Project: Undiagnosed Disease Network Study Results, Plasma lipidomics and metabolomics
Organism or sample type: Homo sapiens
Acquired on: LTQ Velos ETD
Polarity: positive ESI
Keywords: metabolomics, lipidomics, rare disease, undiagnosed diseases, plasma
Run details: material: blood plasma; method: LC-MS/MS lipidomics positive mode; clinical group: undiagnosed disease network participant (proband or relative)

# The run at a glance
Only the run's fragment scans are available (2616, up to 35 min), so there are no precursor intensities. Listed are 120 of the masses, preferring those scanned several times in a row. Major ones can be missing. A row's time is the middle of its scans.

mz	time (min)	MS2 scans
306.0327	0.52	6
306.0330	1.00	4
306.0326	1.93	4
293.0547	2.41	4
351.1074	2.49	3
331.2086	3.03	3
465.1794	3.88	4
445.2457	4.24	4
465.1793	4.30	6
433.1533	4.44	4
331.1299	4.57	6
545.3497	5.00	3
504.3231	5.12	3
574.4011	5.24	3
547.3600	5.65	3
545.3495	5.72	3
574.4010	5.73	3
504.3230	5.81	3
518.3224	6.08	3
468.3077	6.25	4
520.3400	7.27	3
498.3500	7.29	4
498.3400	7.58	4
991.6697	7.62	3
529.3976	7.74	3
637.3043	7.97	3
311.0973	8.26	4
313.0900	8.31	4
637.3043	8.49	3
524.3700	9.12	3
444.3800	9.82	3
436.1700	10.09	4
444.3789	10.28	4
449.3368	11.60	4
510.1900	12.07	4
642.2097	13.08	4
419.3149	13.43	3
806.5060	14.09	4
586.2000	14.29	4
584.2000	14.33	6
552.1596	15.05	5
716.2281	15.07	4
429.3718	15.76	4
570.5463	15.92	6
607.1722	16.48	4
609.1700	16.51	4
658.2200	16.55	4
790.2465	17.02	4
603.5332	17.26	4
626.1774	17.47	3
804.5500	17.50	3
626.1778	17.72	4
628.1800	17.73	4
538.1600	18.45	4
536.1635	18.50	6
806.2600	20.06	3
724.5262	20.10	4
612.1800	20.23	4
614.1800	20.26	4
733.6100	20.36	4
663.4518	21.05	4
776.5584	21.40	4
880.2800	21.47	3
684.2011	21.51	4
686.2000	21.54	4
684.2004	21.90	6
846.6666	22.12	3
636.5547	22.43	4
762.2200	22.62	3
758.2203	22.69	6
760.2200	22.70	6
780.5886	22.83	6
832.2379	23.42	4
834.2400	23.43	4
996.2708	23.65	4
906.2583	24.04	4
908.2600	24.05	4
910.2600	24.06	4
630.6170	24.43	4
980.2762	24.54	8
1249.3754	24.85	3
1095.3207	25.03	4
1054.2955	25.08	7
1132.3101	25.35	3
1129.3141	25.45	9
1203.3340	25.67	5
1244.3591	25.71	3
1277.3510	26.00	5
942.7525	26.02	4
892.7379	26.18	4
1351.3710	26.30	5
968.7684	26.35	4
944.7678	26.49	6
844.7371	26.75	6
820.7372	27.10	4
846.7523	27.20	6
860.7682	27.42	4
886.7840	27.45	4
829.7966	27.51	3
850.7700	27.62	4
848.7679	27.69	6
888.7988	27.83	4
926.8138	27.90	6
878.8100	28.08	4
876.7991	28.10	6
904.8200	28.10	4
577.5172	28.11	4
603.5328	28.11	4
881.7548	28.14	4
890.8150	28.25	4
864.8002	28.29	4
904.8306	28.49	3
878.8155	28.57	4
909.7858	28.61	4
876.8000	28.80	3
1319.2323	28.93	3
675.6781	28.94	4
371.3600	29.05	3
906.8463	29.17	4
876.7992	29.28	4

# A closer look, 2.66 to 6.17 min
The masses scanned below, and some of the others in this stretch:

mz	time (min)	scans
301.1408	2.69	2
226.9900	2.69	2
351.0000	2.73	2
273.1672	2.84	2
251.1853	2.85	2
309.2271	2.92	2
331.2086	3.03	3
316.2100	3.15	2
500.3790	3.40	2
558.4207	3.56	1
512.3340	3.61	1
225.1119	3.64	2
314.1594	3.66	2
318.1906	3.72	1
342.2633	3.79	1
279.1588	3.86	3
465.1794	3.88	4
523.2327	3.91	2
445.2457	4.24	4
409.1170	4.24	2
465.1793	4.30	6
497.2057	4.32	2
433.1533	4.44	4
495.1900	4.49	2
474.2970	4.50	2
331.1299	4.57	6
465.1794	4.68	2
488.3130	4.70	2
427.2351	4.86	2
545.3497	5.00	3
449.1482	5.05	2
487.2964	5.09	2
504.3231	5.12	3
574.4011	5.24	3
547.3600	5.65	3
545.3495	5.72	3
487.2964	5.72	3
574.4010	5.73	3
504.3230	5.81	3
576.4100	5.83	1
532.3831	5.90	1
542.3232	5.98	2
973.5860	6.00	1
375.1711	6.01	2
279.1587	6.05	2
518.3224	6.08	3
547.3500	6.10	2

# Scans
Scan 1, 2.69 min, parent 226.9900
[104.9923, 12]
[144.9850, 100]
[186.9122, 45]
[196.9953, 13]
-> Reads as inorganic or metal-containing ion.

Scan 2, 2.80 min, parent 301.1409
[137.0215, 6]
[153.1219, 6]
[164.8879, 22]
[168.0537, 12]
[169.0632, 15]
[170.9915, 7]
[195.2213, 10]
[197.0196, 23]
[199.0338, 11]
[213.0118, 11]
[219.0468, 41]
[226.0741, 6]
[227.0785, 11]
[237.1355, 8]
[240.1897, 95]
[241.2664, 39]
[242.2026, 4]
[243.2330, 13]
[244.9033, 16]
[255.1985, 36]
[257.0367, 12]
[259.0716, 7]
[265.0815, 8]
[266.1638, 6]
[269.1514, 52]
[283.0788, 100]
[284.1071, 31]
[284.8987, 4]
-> Tentative composition C16H22NaO4+. This scan alone may not settle the call. Some main peaks are unassigned, so the spectrum may be mixed.

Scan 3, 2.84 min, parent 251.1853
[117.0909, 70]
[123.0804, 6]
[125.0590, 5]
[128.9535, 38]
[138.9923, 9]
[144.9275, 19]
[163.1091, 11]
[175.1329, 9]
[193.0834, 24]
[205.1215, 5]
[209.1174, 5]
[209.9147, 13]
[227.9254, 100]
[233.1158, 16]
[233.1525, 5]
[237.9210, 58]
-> Low-mass fragments fit 117.0909 C6H13O2+.

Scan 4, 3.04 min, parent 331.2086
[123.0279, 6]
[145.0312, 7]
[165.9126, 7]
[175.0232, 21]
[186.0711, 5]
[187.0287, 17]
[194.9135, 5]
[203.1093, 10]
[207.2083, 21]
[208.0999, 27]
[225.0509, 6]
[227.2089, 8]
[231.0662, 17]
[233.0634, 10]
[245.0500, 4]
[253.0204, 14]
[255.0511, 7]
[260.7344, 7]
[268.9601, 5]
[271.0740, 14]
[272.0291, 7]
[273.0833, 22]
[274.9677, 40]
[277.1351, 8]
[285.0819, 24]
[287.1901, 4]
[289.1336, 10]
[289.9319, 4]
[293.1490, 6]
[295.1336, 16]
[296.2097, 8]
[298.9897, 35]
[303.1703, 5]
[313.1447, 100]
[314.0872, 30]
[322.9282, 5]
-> Tentative composition C15H32NaO6+. This ion alone may not settle the call. Some main peaks are unassigned, so the spectrum may be mixed.

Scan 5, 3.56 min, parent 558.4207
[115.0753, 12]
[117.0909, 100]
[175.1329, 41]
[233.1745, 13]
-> [M+NH4]+ of C27H56O10; best candidate, uncertain: PPG (9), CC(O)COC(C)COC(C)COC(C)COC(C)COC(C)COC(C)COC(C)COC(C)CO. Class: Organooxygen compounds.
Chance of each structure for C27H56O10 [M+NH4]+:
  PPG (9), CC(O)COC(C)COC(C)COC(C)COC(C)COC(C)COC(C)COC(C)COC(C)CO: 0.67
  not listed: 0.33

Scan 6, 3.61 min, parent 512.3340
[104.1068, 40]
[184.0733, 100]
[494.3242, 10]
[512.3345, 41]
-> Mass differences fit H2O to 494.3242. A weak lead: LPC 16:0;O, C24H50NO8P, [M+H]+.

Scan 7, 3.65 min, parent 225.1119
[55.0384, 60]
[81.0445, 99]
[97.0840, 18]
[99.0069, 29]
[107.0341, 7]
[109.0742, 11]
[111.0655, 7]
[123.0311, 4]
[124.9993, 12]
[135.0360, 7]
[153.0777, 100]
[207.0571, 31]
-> Composition C12H17O4+; not identified further. This scan alone may not settle the call. Some main peaks are unassigned, so the spectrum may be mixed.

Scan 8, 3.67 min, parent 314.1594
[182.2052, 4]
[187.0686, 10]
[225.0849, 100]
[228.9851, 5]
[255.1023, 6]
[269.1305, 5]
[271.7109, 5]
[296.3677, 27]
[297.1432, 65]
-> Tentative composition C15H24NO6+. This scan alone may not settle the call. Some main peaks are unassigned, so the spectrum may be mixed.

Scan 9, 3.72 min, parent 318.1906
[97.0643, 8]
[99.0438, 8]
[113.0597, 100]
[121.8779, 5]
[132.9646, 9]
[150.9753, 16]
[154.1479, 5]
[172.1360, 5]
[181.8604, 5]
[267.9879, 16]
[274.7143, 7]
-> Ion C15H28NO6+, likely [M+NH4]+ of C15H24O6; structure open. This scan alone may not settle the call.

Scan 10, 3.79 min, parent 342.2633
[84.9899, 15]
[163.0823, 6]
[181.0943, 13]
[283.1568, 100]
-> Tentative composition C19H36NO4+. This scan alone may not settle the call. Some main peaks are unassigned, so the spectrum may be mixed.

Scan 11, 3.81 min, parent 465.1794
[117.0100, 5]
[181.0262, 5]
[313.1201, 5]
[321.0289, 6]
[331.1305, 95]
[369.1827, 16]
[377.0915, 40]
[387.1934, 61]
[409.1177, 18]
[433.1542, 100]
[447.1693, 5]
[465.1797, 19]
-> Mass differences fit CH4O to 433.1542, C4H8 to 409.1177. Tentative formulas, best first: C20H35O8P2+, score 0.62. Top candidate: [M+H]+ of C20H34O8P2.

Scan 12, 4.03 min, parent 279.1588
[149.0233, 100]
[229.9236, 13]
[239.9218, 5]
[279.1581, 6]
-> Ion C16H23O4+, likely [M+H]+ of C16H22O4; structure open. Class: Benzene and substituted derivatives.

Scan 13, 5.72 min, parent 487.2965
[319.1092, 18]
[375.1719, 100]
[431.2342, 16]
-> Mass differences fit C4H8 to 431.2342. [M+H]+ of C29H43O4P; best candidate, uncertain: CC(C)(C)c1cc2c(c(C(C)(C)C)c1)OP(=O)(O)Oc1c(cc(C(C)(C)C)cc1C(C)(C)C)C2. Class: Organic phosphoric acids and derivatives.
Chance of each structure for C29H43O4P [M+H]+:
  CC(C)(C)c1cc2c(c(C(C)(C)C)c1)OP(=O)(O)Oc1c(cc(C(C)(C)C)cc1C(C)(C)C)C2: 0.54
  CC(C)(C)c1ccc2c(C(C)(C)C)c1Cc1c(C(C)(C)C)ccc(c1C(C)(C)C)OP(=O)(O)O2: 0.04
  COP1(=O)Oc2c(cc(C(C)(C)C)cc2C(C)(C)C)-c2cc(C(C)(C)C)cc(C(C)(C)C)c2O1: 0.04
  CC(C)(C)c1cc2c(c(C(C)(C)C)c1)Cc1c(cc(C(C)(C)C)cc1C(C)(C)C)OP(=O)(O)O2: 0.04
  not listed: 0.34

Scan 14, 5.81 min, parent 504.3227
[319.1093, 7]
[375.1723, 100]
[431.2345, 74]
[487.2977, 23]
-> Mass differences fit NH3 to 487.2977. Tentative composition C29H47NO4P+.
Chance of each structure for C29H43O4P [M+NH4]+:
  CC(C)(C)c1cc2c(c(C(C)(C)C)c1)OP(=O)(O)Oc1c(cc(C(C)(C)C)cc1C(C)(C)C)C2: 0.47
  not listed: 0.53

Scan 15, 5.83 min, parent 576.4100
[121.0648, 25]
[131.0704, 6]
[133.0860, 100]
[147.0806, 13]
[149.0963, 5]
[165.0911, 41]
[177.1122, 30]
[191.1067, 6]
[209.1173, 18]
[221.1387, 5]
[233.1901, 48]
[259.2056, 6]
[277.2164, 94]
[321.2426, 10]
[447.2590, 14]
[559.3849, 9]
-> [M+NH4]+ of C30H54O9; best candidate, uncertain: Anapoe-X-114, CC(C)(C)CC(C)(C)c1ccc(OCCOCCOCCOCCOCCOCCOCCOCCO)cc1. Class: Benzene and substituted derivatives.
Chance of each structure for C30H54O9 [M+NH4]+:
  Anapoe-X-114, CC(C)(C)CC(C)(C)c1ccc(OCCOCCOCCOCCOCCOCCOCCOCCO)cc1: 0.61
  not listed: 0.39

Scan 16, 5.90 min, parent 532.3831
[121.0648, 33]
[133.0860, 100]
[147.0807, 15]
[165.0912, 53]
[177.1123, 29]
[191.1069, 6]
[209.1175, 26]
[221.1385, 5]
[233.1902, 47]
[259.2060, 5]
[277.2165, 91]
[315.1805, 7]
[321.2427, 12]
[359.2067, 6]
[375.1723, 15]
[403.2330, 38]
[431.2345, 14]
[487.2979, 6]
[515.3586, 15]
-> Mass differences fit NH3 to 515.3586. Likely CC(C)(C)CC(C)(C)c1ccc(OCCOCCOCCOCCOCCOCCOCCO)cc1 (C28H50O8, [M+NH4]+). Class: Benzene and substituted derivatives.
Chance of each structure for C28H50O8 [M+NH4]+:
  CC(C)(C)CC(C)(C)c1ccc(OCCOCCOCCOCCOCCOCCOCCO)cc1: 0.73
  not listed: 0.27

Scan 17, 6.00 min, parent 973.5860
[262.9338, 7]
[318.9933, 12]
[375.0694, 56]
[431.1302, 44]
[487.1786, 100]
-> Tentative composition C58H87O8P2+. This scan alone may not settle the call.

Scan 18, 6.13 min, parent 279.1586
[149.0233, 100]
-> [M+H]+ of C16H22O4; a weak lead is Dibutyl phthalate, CCCCOC(=O)c1ccccc1C(=O)OCCCC or something close to it. Class: Benzene and substituted derivatives.

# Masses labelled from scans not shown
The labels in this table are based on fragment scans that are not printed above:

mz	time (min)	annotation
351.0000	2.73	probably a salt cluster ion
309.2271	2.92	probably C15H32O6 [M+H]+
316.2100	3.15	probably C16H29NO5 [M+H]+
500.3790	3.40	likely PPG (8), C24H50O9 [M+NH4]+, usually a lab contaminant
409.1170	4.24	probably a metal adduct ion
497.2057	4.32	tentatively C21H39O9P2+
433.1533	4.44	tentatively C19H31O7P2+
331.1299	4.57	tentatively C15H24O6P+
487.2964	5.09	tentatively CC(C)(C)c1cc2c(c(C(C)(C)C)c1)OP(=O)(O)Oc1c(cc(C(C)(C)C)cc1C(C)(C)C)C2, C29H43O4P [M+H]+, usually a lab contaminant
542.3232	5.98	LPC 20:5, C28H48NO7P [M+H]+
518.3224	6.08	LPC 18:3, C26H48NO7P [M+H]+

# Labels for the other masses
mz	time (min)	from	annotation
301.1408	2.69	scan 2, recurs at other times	tentatively C16H22NaO4+ (the spectrum may be mixed) (perhaps background, or a peak's tail)
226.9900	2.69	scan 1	probably an inorganic or metal-containing ion
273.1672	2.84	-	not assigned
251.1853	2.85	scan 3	not assigned
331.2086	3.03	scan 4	tentatively C15H32NaO6+ (the spectrum may be mixed)
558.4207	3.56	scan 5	tentatively PPG (9), C27H56O10 [M+NH4]+, usually a lab contaminant
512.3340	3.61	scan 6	tentatively LPC 16:0;O, C24H50NO8P [M+H]+
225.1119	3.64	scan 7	probably C12H17O4+ (the spectrum may be mixed)
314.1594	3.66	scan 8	tentatively C15H24NO6+ (the spectrum may be mixed)
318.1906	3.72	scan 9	probably C15H24O6 [M+NH4]+
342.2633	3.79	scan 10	tentatively C19H36NO4+ (the spectrum may be mixed)
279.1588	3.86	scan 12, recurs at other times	probably C16H22O4 [M+H]+ (perhaps background, or a peak's tail)
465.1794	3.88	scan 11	not assigned
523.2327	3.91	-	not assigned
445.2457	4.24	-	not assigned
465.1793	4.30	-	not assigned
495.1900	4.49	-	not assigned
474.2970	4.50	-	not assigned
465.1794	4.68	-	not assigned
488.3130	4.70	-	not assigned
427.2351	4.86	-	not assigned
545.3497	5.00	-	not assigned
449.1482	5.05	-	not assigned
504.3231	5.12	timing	probably [M+NH4]+ of the molecule that gives 487.2964 (C29H43O4P), usually a lab contaminant
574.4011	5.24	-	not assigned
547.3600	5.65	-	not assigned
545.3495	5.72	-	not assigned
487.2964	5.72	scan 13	tentatively CC(C)(C)c1cc2c(c(C(C)(C)C)c1)OP(=O)(O)Oc1c(cc(C(C)(C)C)cc1C(C)(C)C)C2, C29H43O4P [M+H]+, usually a lab contaminant
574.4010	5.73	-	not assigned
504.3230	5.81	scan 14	tentatively C29H47NO4P+
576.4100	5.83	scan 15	tentatively Anapoe-X-114, C30H54O9 [M+NH4]+, usually a lab contaminant
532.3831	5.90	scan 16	likely CC(C)(C)CC(C)(C)c1ccc(OCCOCCOCCOCCOCCOCCOCCO)cc1, C28H50O8 [M+NH4]+, usually a lab contaminant
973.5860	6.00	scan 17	tentatively C58H87O8P2+
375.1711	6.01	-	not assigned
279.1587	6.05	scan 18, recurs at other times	tentatively Dibutyl phthalate or an isomer, C16H22O4 [M+H]+, usually a lab contaminant (perhaps background, or a peak's tail)
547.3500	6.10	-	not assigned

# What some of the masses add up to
- At 5.09 min, 2 masses probably come from one molecule, tentatively CC(C)(C)c1cc2c(c(C(C)(C)C)c1)OP(=O)(O)Oc1c(cc(C(C)(C)C)cc1C(C)(C)C)C2 (C29H43O4P), usually a lab contaminant: 487.2964 [M+H]+ and 504.3231 [M+NH4]+.